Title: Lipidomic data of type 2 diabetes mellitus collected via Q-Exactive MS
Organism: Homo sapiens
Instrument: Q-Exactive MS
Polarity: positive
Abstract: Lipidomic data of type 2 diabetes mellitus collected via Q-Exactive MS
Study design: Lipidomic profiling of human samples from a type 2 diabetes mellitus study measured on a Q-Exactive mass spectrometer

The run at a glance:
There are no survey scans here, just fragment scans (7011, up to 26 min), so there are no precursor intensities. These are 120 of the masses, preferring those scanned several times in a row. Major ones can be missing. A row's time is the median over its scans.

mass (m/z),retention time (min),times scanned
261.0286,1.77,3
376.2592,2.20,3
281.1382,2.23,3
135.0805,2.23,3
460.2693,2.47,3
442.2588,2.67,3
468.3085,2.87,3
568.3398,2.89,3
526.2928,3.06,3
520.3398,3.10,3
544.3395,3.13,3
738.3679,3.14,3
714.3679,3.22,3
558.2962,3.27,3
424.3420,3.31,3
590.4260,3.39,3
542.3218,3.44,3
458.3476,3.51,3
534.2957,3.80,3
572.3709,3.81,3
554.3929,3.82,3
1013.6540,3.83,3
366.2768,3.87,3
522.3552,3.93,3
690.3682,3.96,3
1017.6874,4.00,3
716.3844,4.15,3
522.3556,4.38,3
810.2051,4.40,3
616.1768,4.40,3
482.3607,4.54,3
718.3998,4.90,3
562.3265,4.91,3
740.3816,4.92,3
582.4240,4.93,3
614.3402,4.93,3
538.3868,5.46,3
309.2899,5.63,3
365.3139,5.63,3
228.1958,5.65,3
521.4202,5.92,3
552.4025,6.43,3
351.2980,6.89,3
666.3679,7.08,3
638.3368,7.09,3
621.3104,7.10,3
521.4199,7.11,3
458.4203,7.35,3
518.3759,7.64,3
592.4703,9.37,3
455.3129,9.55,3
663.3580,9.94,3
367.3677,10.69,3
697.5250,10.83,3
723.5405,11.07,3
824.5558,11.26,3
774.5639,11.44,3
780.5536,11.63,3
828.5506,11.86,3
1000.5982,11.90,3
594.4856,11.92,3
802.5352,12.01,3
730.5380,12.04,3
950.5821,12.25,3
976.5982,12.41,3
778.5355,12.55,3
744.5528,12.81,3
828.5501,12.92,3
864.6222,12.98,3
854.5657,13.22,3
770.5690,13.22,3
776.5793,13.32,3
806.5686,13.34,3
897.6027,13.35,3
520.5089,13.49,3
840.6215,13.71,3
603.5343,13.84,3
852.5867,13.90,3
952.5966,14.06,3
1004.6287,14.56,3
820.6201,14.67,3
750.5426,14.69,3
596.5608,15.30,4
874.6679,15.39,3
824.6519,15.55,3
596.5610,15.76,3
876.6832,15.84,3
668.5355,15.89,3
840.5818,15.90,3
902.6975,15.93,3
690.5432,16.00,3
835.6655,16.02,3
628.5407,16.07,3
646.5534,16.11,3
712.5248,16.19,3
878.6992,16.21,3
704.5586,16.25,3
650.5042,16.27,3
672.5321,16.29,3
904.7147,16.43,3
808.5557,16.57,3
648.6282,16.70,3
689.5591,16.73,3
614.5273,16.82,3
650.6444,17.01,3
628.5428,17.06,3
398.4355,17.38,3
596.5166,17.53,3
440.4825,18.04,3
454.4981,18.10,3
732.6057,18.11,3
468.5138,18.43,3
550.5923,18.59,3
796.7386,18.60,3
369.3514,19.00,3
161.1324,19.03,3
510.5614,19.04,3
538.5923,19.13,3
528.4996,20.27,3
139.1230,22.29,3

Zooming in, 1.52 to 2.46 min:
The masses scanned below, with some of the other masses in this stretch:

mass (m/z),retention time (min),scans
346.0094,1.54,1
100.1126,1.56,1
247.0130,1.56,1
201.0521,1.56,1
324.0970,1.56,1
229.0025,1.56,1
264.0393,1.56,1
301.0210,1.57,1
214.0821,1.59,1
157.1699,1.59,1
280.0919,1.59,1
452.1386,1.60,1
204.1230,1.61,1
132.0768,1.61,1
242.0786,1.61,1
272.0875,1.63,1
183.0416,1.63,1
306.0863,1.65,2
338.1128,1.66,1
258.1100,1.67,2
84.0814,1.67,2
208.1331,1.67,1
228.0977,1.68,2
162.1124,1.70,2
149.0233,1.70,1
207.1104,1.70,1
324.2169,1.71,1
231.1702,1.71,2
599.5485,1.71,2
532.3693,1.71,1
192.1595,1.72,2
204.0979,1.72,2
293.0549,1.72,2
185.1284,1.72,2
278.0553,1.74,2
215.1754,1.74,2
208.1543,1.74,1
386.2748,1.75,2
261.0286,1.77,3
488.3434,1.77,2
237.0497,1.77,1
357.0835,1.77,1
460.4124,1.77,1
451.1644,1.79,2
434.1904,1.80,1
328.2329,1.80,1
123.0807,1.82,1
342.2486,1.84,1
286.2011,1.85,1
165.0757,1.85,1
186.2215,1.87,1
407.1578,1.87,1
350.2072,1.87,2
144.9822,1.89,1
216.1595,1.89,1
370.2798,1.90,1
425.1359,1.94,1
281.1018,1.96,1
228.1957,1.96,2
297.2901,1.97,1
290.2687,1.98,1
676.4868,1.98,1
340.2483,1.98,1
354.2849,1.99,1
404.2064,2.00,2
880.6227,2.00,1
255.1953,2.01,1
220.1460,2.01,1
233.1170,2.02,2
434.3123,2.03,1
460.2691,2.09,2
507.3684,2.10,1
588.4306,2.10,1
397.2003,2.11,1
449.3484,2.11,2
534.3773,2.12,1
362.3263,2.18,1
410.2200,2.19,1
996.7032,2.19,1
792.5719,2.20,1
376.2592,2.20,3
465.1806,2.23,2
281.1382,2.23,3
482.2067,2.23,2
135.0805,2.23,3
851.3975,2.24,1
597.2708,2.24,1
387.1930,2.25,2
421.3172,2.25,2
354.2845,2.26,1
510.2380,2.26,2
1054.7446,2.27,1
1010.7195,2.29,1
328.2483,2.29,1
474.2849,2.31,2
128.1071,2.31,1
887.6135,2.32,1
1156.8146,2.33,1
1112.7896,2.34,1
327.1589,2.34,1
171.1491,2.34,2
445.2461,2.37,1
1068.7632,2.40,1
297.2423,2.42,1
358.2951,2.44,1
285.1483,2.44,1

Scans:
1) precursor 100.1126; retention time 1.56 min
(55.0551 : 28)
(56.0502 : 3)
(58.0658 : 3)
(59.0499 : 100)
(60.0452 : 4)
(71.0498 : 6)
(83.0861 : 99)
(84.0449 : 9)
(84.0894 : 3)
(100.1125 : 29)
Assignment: Mass differences fit NH3 to 83.0861, C2H7N to 55.0551. By mass alone: 83.0861 C6H11+.

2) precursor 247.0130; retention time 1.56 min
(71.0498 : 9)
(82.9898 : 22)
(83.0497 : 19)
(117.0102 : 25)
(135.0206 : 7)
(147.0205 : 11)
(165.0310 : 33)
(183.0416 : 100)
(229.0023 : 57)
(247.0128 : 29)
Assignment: Ion C5H13O7P2+, likely [M+H]+ of C5H12O7P2; structure open. (p = 0.90).
Annotated peaks:
247.0128 C5H13O7P2+ (precursor)
229.0023 C5H11O6P2+ loss of H2O
165.0310 C5H10O4P+ loss of H3O3P
147.0205 C5H8O3P+
135.0206 C4H8O3P+ loss of CH5O4P
83.0497 C5H7O+
82.9898 H4O3P+ loss of C5H9O4P
71.0498 C4H7O+ loss of CH6O6P2

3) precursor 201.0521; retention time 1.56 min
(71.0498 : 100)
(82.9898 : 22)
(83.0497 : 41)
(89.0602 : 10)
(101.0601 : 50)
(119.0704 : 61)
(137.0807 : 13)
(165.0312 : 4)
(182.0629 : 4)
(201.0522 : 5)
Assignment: [M+H]+ of C5H13O6P, probably OCC(CO)(CO)COP(O)O. (p = 0.72).
Chance of each structure for C5H13O6P [M+H]+:
OCC(CO)(CO)COP(O)O (72%)
other (28%)
Annotated peaks:
201.0522 C5H14O6P+ (precursor)
119.0704 C5H11O3+ (piece *CC(CO)(CO)CO)
101.0601 C5H9O2+
89.0602 C4H9O2+ loss of CH5O4P
83.0497 C5H7O+
82.9898 H4O3P+ loss of C5H10O3
71.0498 C4H7O+

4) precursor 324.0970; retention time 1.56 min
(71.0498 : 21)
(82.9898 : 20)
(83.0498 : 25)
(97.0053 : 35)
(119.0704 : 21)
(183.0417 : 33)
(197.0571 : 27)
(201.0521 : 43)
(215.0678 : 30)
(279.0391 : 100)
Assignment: Mass differences fit C2H7N to 279.0391. By mass alone: 119.0704 C5H11O3+, 83.0498 C5H7O+, 71.0498 C4H7O+.

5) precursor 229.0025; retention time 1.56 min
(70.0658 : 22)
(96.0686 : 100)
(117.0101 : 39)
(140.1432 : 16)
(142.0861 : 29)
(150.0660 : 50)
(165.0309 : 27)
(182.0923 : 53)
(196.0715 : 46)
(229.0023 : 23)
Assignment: Not annotated.

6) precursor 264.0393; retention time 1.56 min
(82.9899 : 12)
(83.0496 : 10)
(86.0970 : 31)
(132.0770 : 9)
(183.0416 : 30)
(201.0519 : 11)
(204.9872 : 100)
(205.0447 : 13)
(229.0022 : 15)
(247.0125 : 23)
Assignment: Elutes with scan 2, and together they fit one molecule, C5H12O7P2, as [M+H]+ there and [M+NH4]+ here. The ion is then C5H16NO7P2+.

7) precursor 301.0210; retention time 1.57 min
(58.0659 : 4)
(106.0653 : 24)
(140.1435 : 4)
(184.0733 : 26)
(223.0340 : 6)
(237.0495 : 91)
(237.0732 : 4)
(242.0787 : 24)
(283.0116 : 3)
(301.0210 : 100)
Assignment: Composition C8H16KNaO6P+; not identified further. This ion alone may not settle the call.

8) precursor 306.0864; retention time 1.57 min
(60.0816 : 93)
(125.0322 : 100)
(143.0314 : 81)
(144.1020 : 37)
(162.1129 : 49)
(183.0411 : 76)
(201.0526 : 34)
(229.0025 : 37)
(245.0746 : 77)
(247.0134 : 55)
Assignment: Mass differences fit C3H9N to 247.0134. By mass alone: 162.1129 C7H16NO3+, 144.1020 C7H14NO2+.

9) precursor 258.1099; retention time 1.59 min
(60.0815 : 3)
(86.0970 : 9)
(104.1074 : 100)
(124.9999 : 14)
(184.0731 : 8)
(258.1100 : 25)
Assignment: [M+H]+ of Glycero-3-phosphocholine (C8H20NO6P); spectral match. C[N+](C)(C)CCOP(=O)([O-])OCC(O)CO. Belongs to Lipids and lipid-like molecules > Glycerophospholipids.
Annotated peaks:
258.1100 C8H21NO6P+ (precursor)
184.0731 C5H15NO4P+ loss of C3H6O2
124.9999 C2H6O4P+ loss of C6H15NO2
104.1074 C5H14NO+ loss of C3H7O5P
86.0970 C5H12N+ loss of C3H9O6P
60.0815 C3H10N+ loss of C5H11O6P

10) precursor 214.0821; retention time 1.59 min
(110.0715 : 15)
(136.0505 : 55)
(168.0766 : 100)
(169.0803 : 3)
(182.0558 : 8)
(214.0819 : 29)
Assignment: [M+H]+ of C8H11N3O4, probably 3-(1H-imidazol-5-yl)-2-(methoxycarbonylamino)propanoic acid, COC(=O)NC(Cc1cnc[nH]1)C(=O)O. (p = 0.75). Class: Carboxylic acids and derivatives.
Chance of each structure for C8H11N3O4 [M+H]+:
3-(1H-imidazol-5-yl)-2-(methoxycarbonylamino)propanoic acid, COC(=O)NC(Cc1cnc[nH]1)C(=O)O (75%)
other (25%)
Annotated peaks:
214.0819 C8H12N3O4+ (precursor)
182.0558 C7H8N3O3+ loss of CH4O
168.0766 C7H10N3O2+ loss of CH2O2
136.0505 C6H6N3O+ loss of C2H6O3
110.0715 C5H8N3+ histidine immonium

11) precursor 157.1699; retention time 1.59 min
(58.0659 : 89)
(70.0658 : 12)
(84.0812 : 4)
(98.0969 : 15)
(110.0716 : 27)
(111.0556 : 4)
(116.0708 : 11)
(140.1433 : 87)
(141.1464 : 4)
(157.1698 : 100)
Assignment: Tentatively 4-Amino-2,2,6,6-tetramethylpyridine, CC1(C)CC(N)CC(C)(C)N1 (C9H20N2, [M+H]+). (p = 0.52).
Chance of each structure for C9H20N2 [M+H]+:
4-Amino-2,2,6,6-tetramethylpyridine, CC1(C)CC(N)CC(C)(C)N1 (52%)
other (48%)
Annotated peaks:
157.1698 C9H21N2+ (precursor)
140.1433 C9H18N+ loss of NH3
98.0969 C6H12N+ loss of C3H9N
70.0658 C4H8N+ loss of C5H13N
58.0659 C3H8N+ loss of C6H13N

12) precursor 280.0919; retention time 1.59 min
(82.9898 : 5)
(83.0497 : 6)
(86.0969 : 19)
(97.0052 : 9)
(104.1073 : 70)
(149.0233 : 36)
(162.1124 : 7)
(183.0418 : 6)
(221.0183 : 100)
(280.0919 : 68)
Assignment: Comes out with scan 9, and together they fit one molecule, C8H20NO6P, as [M+H]+ there and [M+Na]+ here. Glycero-3-phosphocholine, C[N+](C)(C)CCOP(=O)([O-])OCC(O)CO; C8H20NO6P, [M+Na]+. No standard was run. (p = 0.93). Class: Glycerophospholipids.
Chance of each structure for C8H20NO6P [M+Na]+:
Glycero-3-phosphocholine, C[N+](C)(C)CCOP(=O)([O-])OCC(O)CO (93%)
other (7%)
Annotated peaks:
280.0919 C8H20NNaO6P+ (precursor)
221.0183 C5H11NaO6P+ (piece *CCOP(=O)([O-])OCC(O)CO)
183.0418 C5H12O5P+ loss of C3H8NNaO
162.1124 C7H16NO3+ loss of CH4NaO3P
104.1073 C5H14NO+ choline
86.0969 C5H12N+ loss of C3H8NaO6P
83.0497 C5H7O+

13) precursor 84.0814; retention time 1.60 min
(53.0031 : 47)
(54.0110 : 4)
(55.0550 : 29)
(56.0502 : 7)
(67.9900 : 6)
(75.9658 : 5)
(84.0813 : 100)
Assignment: Tentative composition C5H10N+.

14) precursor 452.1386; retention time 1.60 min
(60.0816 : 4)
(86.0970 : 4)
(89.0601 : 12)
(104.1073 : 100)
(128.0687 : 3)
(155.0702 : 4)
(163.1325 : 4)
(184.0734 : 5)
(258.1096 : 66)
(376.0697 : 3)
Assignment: By mass alone: 104.1073 C5H14NO+, 89.0601 C4H9O2+. Commonly read as 104.1073 (choline), though other structures fit.

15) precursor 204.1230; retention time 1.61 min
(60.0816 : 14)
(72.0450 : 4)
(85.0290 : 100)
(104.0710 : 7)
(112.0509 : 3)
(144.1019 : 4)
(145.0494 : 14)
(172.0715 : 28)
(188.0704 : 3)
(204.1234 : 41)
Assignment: Tentatively Acetylcarnitine, CC(=O)OC(CC(=O)O)C[N+](C)(C)C or a related isomer (C9H18NO4, [M]+). (p = 0.55).
Annotated peaks:
204.1234 C9H18NO4+ (precursor)
145.0494 C6H9O4+ loss of C3H9N
104.0710 C4H10NO2+ loss of C5H8O2
85.0290 C4H5O2+ loss of C5H13NO2
60.0816 C3H10N+ loss of C6H8O4

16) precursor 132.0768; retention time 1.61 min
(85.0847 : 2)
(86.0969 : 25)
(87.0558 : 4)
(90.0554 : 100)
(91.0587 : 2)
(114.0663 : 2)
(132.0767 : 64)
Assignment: [M+H]+ of C4H9N3O2, probably Creatine, CN(CC(=O)O)C(=N)N. (p = 0.89). Class: Carboxylic acids and derivatives.
Chance of each structure for C4H9N3O2 [M+H]+:
Creatine, CN(CC(=O)O)C(=N)N (89%)
other (11%)
Annotated peaks:
132.0767 C4H10N3O2+ (precursor)
90.0554 C3H8NO2+ loss of CH2N2
87.0558 C3H7N2O+ loss of CH3NO

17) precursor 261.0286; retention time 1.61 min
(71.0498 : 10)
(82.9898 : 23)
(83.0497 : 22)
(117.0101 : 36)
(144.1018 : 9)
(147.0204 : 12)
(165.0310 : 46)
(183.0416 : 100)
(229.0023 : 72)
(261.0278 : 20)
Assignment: Reads as calcium adduct ion (CaC8H13O7+). (p = 0.67)

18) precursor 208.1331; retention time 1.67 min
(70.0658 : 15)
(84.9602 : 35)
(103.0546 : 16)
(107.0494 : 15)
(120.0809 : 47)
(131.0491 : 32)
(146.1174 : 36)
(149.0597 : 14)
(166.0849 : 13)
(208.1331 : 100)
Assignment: Composition C12H18NO2+; not identified further. (p = 0.99).
Annotated peaks:
208.1331 C12H18NO2+ (precursor)
149.0597 C9H9O2+ loss of C3H9N
131.0491 C9H7O+
120.0809 C8H10N+ loss of C4H8O2
107.0494 C7H7O+ loss of C5H11NO
103.0546 C8H7+ loss of C4H11NO2
70.0658 C4H8N+ loss of C8H10O2

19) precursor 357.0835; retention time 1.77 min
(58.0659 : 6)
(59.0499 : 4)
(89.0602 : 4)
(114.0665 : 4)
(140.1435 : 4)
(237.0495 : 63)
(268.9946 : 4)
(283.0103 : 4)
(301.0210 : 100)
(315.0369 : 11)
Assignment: Mass differences fit C3H6 to 315.0369, C4H8 to 301.0210.

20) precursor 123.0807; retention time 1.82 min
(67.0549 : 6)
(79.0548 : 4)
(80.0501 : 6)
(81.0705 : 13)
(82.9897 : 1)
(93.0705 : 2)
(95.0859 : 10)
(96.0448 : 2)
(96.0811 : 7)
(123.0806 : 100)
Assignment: Composition C8H11O+; not identified further. (p = 1.00).
Annotated peaks:
123.0806 C8H11O+ (precursor)
95.0859 C7H11+ loss of CO
93.0705 C7H9+ loss of CH2O
81.0705 C6H9+ loss of C2H2O
79.0548 C6H7+ loss of C2H4O
67.0549 C5H7+ loss of C3H4O

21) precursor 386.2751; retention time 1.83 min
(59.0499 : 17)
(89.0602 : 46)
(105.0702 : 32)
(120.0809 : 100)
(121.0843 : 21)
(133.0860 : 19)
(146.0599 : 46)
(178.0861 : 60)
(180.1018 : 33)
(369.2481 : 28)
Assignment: Composition C17H40NO8+; not identified further. (p = 0.93). Class: Organooxygen compounds. This scan alone may not settle the call.
Annotated peaks:
180.1018 C10H14NO2+
178.0861 C10H12NO2+
133.0860 C6H13O3+
105.0702 C8H9+
89.0602 C4H9O2+
59.0499 C3H7O+

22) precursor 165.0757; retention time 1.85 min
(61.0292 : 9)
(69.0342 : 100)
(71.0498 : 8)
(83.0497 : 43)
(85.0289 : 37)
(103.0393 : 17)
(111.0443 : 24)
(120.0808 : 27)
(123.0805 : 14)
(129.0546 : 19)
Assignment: Level 3: C6H14O6 | [M+H-H2O]+ | Mannitol or isomer | OCC(O)C(O)C(O)C(O)CO. Belongs to Organic oxygen compounds > Organooxygen compounds.
Annotated peaks:
129.0546 C6H9O3+ loss of 2 H2O
111.0443 C6H7O2+ loss of 3 H2O
103.0393 C4H7O3+ loss of C2H6O2
85.0289 C4H5O2+
83.0497 C5H7O+
71.0498 C4H7O+ loss of C2H6O4
69.0342 C4H5O+
61.0292 C2H5O2+ loss of C4H8O3

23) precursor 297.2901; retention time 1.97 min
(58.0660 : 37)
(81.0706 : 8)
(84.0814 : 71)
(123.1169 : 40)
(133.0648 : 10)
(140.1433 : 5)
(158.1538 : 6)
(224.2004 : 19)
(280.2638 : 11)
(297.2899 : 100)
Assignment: Tentatively N-(2,2,6,6-tetramethylpiperidin-4-yl)nonanamide, CCCCCCCCC(=O)NC1CC(C)(C)NC(C)(C)C1 (C18H36N2O, [M+H]+). (p = 0.64). Class: Fatty Acyls.
Chance of each structure for C18H36N2O [M+H]+:
N-(2,2,6,6-tetramethylpiperidin-4-yl)nonanamide, CCCCCCCCC(=O)NC1CC(C)(C)NC(C)(C)C1 (64%)
CC1(C)CC(OC2CC(C)(C)NC(C)(C)C2)CC(C)(C)N1 (4%)
other (32%)
Annotated peaks:
297.2899 C18H37N2O+ (precursor)
280.2638 C18H34NO+ loss of NH3
158.1538 C9H20NO+ loss of C9H17N
140.1433 C9H18N+ loss of C9H19NO
123.1169 C9H15+ loss of C9H22N2O
84.0814 C5H10N+
81.0706 C6H9+
58.0660 C3H8N+

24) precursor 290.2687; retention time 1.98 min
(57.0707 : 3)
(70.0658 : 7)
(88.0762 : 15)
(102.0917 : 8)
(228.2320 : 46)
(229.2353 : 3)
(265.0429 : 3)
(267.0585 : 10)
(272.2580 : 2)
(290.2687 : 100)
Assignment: Tentatively 2-[decyl-[2-(2-hydroxyethoxy)ethyl]amino]ethanol, CCCCCCCCCCN(CCO)CCOCCO or a related isomer (C16H35NO3, [M+H]+). (p = 0.66). Class: Organonitrogen compounds.
Annotated peaks:
290.2687 C16H36NO3+ (precursor)
228.2320 C14H30NO+ loss of C2H6O2
102.0917 C5H12NO+ loss of C11H24O2
88.0762 C4H10NO+
70.0658 C4H8N+
57.0707 C4H9+

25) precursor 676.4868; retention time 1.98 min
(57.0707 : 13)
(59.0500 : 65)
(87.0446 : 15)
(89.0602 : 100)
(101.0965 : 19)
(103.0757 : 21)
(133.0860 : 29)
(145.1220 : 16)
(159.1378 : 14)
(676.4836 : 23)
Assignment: Ion C32H70NO13+, likely [M+NH4]+ of C32H66O13; structure open. (p = 0.74). Class: Organooxygen compounds.
Annotated peaks:
676.4836 C32H70NO13+ (precursor)
159.1378 C9H19O2+
145.1220 C8H17O2+
133.0860 C6H13O3+
103.0757 C5H11O2+
101.0965 C6H13O+
89.0602 C4H9O2+
87.0446 C4H7O2+
59.0500 C3H7O+
57.0707 C4H9+

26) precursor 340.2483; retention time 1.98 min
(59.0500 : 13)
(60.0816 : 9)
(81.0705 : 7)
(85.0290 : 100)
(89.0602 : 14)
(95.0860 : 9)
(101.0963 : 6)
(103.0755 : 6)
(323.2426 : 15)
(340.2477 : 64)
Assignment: Composition C19H34NO4+; not identified further. (p = 1.00). Class: Fatty Acyls.
Annotated peaks:
340.2477 C19H34NO4+ (precursor)
103.0755 C5H11O2+
101.0963 C6H13O+
95.0860 C7H11+
85.0290 C4H5O2+
81.0705 C6H9+
60.0816 C3H10N+
59.0500 C3H7O+

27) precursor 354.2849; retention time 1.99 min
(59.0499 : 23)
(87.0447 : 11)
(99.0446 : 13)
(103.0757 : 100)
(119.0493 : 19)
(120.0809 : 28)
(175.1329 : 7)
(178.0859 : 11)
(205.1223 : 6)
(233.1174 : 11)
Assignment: Tentative composition C17H40NO6+. (p = 0.78). Class: Organooxygen compounds.
Annotated peaks:
175.1329 C9H19O3+
119.0493 C8H7O+
103.0757 C5H11O2+
99.0446 C5H7O2+
87.0447 C4H7O2+
59.0499 C3H7O+

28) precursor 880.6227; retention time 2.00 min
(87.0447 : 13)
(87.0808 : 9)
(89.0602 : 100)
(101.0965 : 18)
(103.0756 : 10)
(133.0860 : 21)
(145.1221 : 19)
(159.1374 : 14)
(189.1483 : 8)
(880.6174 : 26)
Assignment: By mass alone: 133.0860 C6H13O3+, 103.0756 C5H11O2+, 101.0965 C6H13O+, 89.0602 C4H9O2+, 87.0808 C5H11O+, 87.0447 C4H7O2+. Commonly read as 133.0860 (polyethylene glycol unit), 89.0602 (polyethylene glycol unit), though other structures fit.

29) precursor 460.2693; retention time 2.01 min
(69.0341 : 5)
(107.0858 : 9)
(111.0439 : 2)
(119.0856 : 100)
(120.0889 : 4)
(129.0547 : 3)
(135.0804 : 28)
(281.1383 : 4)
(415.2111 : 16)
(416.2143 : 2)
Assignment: Ranked ion formulas (unconfirmed): C26H38NO6+, score 0.83. If C26H38NO6+: assigned ions: 281.1383 C15H21O5+, 135.0804 C9H11O+, 119.0856 C9H11+, 107.0858 C8H11+, 69.0341 C4H5O+.

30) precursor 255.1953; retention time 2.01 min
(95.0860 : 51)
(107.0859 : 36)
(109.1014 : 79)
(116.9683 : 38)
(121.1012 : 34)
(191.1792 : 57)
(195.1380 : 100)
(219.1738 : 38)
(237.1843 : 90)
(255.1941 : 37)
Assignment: Ion C15H27O3+, likely [M+H]+ of C15H26O3; structure open. (p = 0.81).
Annotated peaks:
255.1941 C15H27O3+ (precursor)
195.1380 C12H19O2+ loss of C3H8O
191.1792 C14H23+ loss of CH2O2 + H2O
121.1012 C9H13+ loss of C6H14O3
109.1014 C8H13+ loss of C7H14O3
107.0859 C8H11+ loss of C7H16O3
95.0860 C7H11+ loss of C8H16O3

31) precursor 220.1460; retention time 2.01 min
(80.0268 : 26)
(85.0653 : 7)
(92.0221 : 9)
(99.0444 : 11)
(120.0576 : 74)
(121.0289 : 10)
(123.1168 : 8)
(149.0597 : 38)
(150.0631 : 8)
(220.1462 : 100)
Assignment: Tentative composition C12H23KN+. This ion alone may not settle the call.

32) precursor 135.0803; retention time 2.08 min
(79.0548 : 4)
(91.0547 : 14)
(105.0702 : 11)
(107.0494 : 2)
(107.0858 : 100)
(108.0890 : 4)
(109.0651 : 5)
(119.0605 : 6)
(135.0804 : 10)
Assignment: Composition C9H11O+; not identified further. (p = 1.00). Class: Benzene and substituted derivatives.
Annotated peaks:
135.0804 C9H11O+ (precursor)
109.0651 C7H9O+ loss of C2H2
107.0858 C8H11+ loss of CO
105.0702 C8H9+ loss of CH2O
91.0547 C7H7+ loss of C2H4O

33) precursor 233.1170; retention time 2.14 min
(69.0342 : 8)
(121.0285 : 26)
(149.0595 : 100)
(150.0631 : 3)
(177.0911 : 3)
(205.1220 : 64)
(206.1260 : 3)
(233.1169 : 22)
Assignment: Composition C14H17O3+; not identified further. (p = 1.00). Class: Organooxygen compounds.
Annotated peaks:
233.1169 C14H17O3+ (precursor)
205.1220 C13H17O2+ loss of CO
149.0595 C9H9O2+ loss of C5H8O
121.0285 C7H5O2+ loss of C7H12O
69.0342 C4H5O+ loss of C10H12O2

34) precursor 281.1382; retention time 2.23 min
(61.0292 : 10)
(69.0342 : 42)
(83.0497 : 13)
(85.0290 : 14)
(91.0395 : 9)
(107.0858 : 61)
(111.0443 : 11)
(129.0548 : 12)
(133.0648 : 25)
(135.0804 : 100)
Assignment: Composition C15H21O5+; not identified further. (p = 0.99).
Annotated peaks:
135.0804 C9H11O+ loss of C6H10O4
133.0648 C9H9O+ loss of C6H12O4
129.0548 C6H9O3+ loss of C9H12O2
111.0443 C6H7O2+ loss of C9H14O3
107.0858 C8H11+ loss of C7H10O5
91.0395 C3H7O3+ loss of C12H14O2
85.0290 C4H5O2+ loss of C11H16O3
83.0497 C5H7O+ loss of C10H14O4
69.0342 C4H5O+
61.0292 C2H5O2+

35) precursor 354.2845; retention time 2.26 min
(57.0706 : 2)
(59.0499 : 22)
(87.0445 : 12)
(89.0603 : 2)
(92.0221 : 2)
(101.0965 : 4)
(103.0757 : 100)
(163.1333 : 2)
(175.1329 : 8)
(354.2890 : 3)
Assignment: Ion C17H40NO6+, likely [M+NH4]+ of C17H36O6; structure open. (p = 0.95). Class: Organooxygen compounds.
Chance of each structure for C17H36O6 [M+NH4]+:
CCCCOCCOCCOCOCCOCCOCCCC (42%)
other (58%)
Annotated peaks:
354.2890 C17H40NO6+ (precursor)
175.1329 C9H19O3+
103.0757 C5H11O2+
87.0445 C4H7O2+
59.0499 C3H7O+

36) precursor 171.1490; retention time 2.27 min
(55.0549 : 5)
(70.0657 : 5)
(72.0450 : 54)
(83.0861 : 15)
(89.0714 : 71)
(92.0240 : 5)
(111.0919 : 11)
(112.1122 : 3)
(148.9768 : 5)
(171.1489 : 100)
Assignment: Ion C9H19N2O+, likely [M+H]+ of C9H18N2O; structure open. (p = 0.92).
Chance of each structure for C9H18N2O [M+H]+:
3-Cyclohexyl-1,1-dimethylurea, CN(C)C(=O)NC1CCCCC1 (28%)
other (72%)
Annotated peaks:
171.1489 C9H19N2O+ (precursor)
112.1122 C7H14N+ loss of C2H5NO
111.0919 C6H11N2+ loss of C3H8O
89.0714 C3H9N2O+ loss of C6H10
83.0861 C6H11+ loss of C3H8N2O
72.0450 C3H6NO+ loss of C6H13N
70.0657 C4H8N+ loss of C5H11NO
55.0549 C4H7+ loss of C5H12N2O

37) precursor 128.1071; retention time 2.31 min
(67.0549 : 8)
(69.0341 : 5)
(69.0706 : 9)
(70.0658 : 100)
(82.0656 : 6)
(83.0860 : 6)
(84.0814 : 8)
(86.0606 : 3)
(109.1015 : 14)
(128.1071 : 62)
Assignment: Composition C7H14NO+; not identified further. (p = 0.99).
Annotated peaks:
128.1071 C7H14NO+ (precursor)
84.0814 C5H10N+ loss of C2H4O
83.0860 C6H11+ loss of CH3NO
82.0656 C5H8N+ loss of C2H6O
70.0658 C4H8N+ loss of C3H6O
69.0706 C5H9+ loss of C2H5NO
69.0341 C4H5O+ loss of C3H9N
67.0549 C5H7+ loss of C2H7NO

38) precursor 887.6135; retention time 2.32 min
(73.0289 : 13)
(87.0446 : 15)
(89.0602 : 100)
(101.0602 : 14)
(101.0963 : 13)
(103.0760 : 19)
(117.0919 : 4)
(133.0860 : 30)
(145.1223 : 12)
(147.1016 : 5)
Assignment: By mass alone: 147.1016 C7H15O3+, 145.1223 C8H17O2+, 133.0860 C6H13O3+, 103.0760 C5H11O2+, 101.0963 C6H13O+, 101.0602 C5H9O2+, 89.0602 C4H9O2+, 87.0446 C4H7O2+, 73.0289 C3H5O2+. Commonly read as 133.0860 (polyethylene glycol unit), 89.0602 (polyethylene glycol unit), though other structures fit.

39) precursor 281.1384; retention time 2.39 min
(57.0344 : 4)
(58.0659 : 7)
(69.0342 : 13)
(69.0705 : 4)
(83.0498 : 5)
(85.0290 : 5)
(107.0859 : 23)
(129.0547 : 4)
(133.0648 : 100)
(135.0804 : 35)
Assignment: Composition C15H21O5+; not identified further. (p = 0.98).
Annotated peaks:
135.0804 C9H11O+ loss of C6H10O4
133.0648 C9H9O+ loss of C6H12O4
129.0547 C6H9O3+ loss of C9H12O2
107.0859 C8H11+ loss of C7H10O5
85.0290 C4H5O2+ loss of C11H16O3
83.0498 C5H7O+ loss of C10H14O4
69.0705 C5H9+
69.0342 C4H5O+
57.0344 C3H5O+

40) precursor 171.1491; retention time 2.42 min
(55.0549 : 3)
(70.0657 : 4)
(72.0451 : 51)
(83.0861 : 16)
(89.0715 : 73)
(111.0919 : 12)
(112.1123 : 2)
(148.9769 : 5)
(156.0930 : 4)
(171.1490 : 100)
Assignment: Ion C9H19N2O+, likely [M+H]+ of C9H18N2O; structure open. (p = 0.92).
Chance of each structure for C9H18N2O [M+H]+:
3-Cyclohexyl-1,1-dimethylurea, CN(C)C(=O)NC1CCCCC1 (28%)
other (72%)
Annotated peaks:
171.1490 C9H19N2O+ (precursor)
111.0919 C6H11N2+ loss of C3H8O
89.0715 C3H9N2O+ loss of C6H10
83.0861 C6H11+ loss of C3H8N2O
72.0451 C3H6NO+ loss of C6H13N
70.0657 C4H8N+ loss of C5H11NO
55.0549 C4H7+ loss of C5H12N2O

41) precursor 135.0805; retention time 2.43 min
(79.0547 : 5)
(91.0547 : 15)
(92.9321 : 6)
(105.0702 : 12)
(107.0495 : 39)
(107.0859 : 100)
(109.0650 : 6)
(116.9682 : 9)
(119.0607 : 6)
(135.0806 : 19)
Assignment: Composition C9H11O+; not identified further. (p = 1.00).
Annotated peaks:
135.0806 C9H11O+ (precursor)
109.0650 C7H9O+ loss of C2H2
107.0859 C8H11+ loss of CO
107.0495 C7H7O+ loss of C2H4
105.0702 C8H9+ loss of CH2O
91.0547 C7H7+ loss of C2H4O
79.0547 C6H7+ loss of C3H4O

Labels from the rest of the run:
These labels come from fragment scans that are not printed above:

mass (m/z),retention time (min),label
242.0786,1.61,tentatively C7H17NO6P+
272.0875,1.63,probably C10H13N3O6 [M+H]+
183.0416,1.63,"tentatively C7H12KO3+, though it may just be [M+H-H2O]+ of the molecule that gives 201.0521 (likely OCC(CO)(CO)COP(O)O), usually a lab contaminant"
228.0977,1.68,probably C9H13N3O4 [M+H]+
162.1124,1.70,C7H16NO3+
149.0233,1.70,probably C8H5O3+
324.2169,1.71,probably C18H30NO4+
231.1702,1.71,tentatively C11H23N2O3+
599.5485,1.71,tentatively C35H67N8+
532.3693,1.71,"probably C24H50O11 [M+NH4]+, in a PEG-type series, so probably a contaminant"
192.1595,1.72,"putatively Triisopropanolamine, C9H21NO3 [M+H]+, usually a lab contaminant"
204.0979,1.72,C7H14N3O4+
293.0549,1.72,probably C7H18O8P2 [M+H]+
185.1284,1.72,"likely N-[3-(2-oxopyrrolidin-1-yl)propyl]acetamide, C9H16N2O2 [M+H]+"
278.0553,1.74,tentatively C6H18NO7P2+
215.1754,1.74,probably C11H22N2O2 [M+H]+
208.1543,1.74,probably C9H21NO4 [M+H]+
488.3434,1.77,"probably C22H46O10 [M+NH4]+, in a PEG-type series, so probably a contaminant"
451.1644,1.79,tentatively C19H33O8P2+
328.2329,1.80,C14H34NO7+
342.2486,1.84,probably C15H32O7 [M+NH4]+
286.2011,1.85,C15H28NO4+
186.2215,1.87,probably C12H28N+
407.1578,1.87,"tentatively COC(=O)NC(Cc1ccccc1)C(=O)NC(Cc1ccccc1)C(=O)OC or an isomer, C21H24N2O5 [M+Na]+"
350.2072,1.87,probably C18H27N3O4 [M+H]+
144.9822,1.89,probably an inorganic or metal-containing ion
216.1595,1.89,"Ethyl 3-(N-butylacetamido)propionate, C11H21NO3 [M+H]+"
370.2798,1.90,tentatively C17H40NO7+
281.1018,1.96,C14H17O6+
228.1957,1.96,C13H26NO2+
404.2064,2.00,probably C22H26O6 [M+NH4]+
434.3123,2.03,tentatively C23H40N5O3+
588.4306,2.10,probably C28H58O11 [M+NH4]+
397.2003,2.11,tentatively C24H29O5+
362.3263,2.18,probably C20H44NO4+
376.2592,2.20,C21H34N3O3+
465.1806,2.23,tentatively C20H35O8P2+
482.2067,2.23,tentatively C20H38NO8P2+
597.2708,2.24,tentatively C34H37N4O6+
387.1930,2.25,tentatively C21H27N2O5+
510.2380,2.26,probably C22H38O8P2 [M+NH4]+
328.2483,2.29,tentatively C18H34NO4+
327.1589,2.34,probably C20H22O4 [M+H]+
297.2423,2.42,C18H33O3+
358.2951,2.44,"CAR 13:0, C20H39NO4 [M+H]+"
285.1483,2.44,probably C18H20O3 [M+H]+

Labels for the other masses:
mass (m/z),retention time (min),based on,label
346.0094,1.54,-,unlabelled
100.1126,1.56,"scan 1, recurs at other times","unlabelled (perhaps background, or a peak's tail)"
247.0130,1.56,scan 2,probably C5H12O7P2 [M+H]+
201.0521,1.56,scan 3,"likely OCC(CO)(CO)COP(O)O, C5H13O6P [M+H]+, usually a lab contaminant"
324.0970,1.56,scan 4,unlabelled
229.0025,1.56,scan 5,unlabelled
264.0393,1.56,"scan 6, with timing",probably [M+NH4]+ of the molecule that gives 247.0130 (C5H12O7P2)
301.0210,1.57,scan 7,probably C8H16KNaO6P+
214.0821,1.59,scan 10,"likely 3-(1H-imidazol-5-yl)-2-(methoxycarbonylamino)propanoic acid, C8H11N3O4 [M+H]+"
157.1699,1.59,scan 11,"tentatively 4-Amino-2,2,6,6-tetramethylpyridine, C9H20N2 [M+H]+, usually a lab contaminant"
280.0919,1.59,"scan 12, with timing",probably [M+Na]+ of the molecule that gives 258.1100 (putatively Glycero-3-phosphocholine)
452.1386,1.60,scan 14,unlabelled
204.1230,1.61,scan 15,"tentatively Acetylcarnitine or an isomer, C9H18NO4 [M]+"
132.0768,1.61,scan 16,"likely Creatine, C4H9N3O2 [M+H]+"
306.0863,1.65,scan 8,unlabelled
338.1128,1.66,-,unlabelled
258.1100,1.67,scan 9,"putatively Glycero-3-phosphocholine, C8H20NO6P [M+H]+"
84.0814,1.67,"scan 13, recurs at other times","tentatively C5H10N+ (perhaps background, or a peak's tail)"
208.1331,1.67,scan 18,C12H18NO2+
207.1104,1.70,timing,probably [M+Na]+ of the molecule that gives 185.1284 (likely N-[3-(2-oxopyrrolidin-1-yl)propyl]acetamide)
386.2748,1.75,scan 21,probably C17H40NO8+
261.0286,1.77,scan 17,probably a calcium adduct ion
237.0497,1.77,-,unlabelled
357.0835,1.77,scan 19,unlabelled
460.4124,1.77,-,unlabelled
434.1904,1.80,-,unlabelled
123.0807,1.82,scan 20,C8H11O+
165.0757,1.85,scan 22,"tentatively Mannitol or an isomer, C6H14O6 [M+H-H2O]+"
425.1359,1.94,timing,probably [M+K]+ of the molecule that gives 404.2064 (C22H26O6)
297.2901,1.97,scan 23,"tentatively N-(2,2,6,6-tetramethylpiperidin-4-yl)nonanamide, C18H36N2O [M+H]+, usually a lab contaminant"
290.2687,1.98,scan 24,"tentatively 2-[decyl-[2-(2-hydroxyethoxy)ethyl]amino]ethanol or an isomer, C16H35NO3 [M+H]+, usually a lab contaminant"
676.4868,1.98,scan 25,probably C32H66O13 [M+NH4]+
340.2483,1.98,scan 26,C19H34NO4+
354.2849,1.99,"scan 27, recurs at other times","tentatively C17H40NO6+ (perhaps background, or a peak's tail)"
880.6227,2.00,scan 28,unlabelled
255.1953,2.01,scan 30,probably C15H26O3 [M+H]+
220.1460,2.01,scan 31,tentatively C12H23KN+
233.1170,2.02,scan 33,C14H17O3+
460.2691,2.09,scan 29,unlabelled
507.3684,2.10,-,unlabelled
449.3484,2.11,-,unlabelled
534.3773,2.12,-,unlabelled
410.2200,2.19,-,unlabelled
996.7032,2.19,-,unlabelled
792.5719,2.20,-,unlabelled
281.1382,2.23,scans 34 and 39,C15H21O5+
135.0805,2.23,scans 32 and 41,C9H11O+
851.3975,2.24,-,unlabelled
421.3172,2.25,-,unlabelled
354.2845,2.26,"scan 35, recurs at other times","probably C17H36O6 [M+NH4]+ (perhaps background, or a peak's tail)"
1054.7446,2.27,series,"probably an ethoxylated polymer, one of a series 44.026 Da apart in neutral mass"
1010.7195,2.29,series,"probably an ethoxylated polymer, one of a series 44.026 Da apart in neutral mass"
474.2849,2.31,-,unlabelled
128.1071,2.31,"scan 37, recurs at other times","C7H14NO+ (perhaps background, or a peak's tail)"
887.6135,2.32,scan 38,unlabelled
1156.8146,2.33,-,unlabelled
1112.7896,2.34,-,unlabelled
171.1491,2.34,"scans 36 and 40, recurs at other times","probably C9H18N2O [M+H]+ (perhaps background, or a peak's tail)"
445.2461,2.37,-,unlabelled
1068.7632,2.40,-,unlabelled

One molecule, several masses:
- At 1.56 min, 2 masses probably come from one molecule, C5H12O7P2: 247.0130 [M+H]+ and 264.0393 [M+NH4]+.
- At 1.67 min, 2 masses probably come from one molecule, putatively Glycero-3-phosphocholine (C8H20NO6P): 258.1100 [M+H]+ and 280.0919 [M+Na]+.
- At 1.72 min, 2 masses probably come from one molecule, likely N-[3-(2-oxopyrrolidin-1-yl)propyl]acetamide (C9H16N2O2): 185.1284 [M+H]+ and 207.1104 [M+Na]+.
- At 2.00 min, 2 masses probably come from one molecule, C22H26O6: 404.2064 [M+NH4]+ and 425.1359 [M+K]+.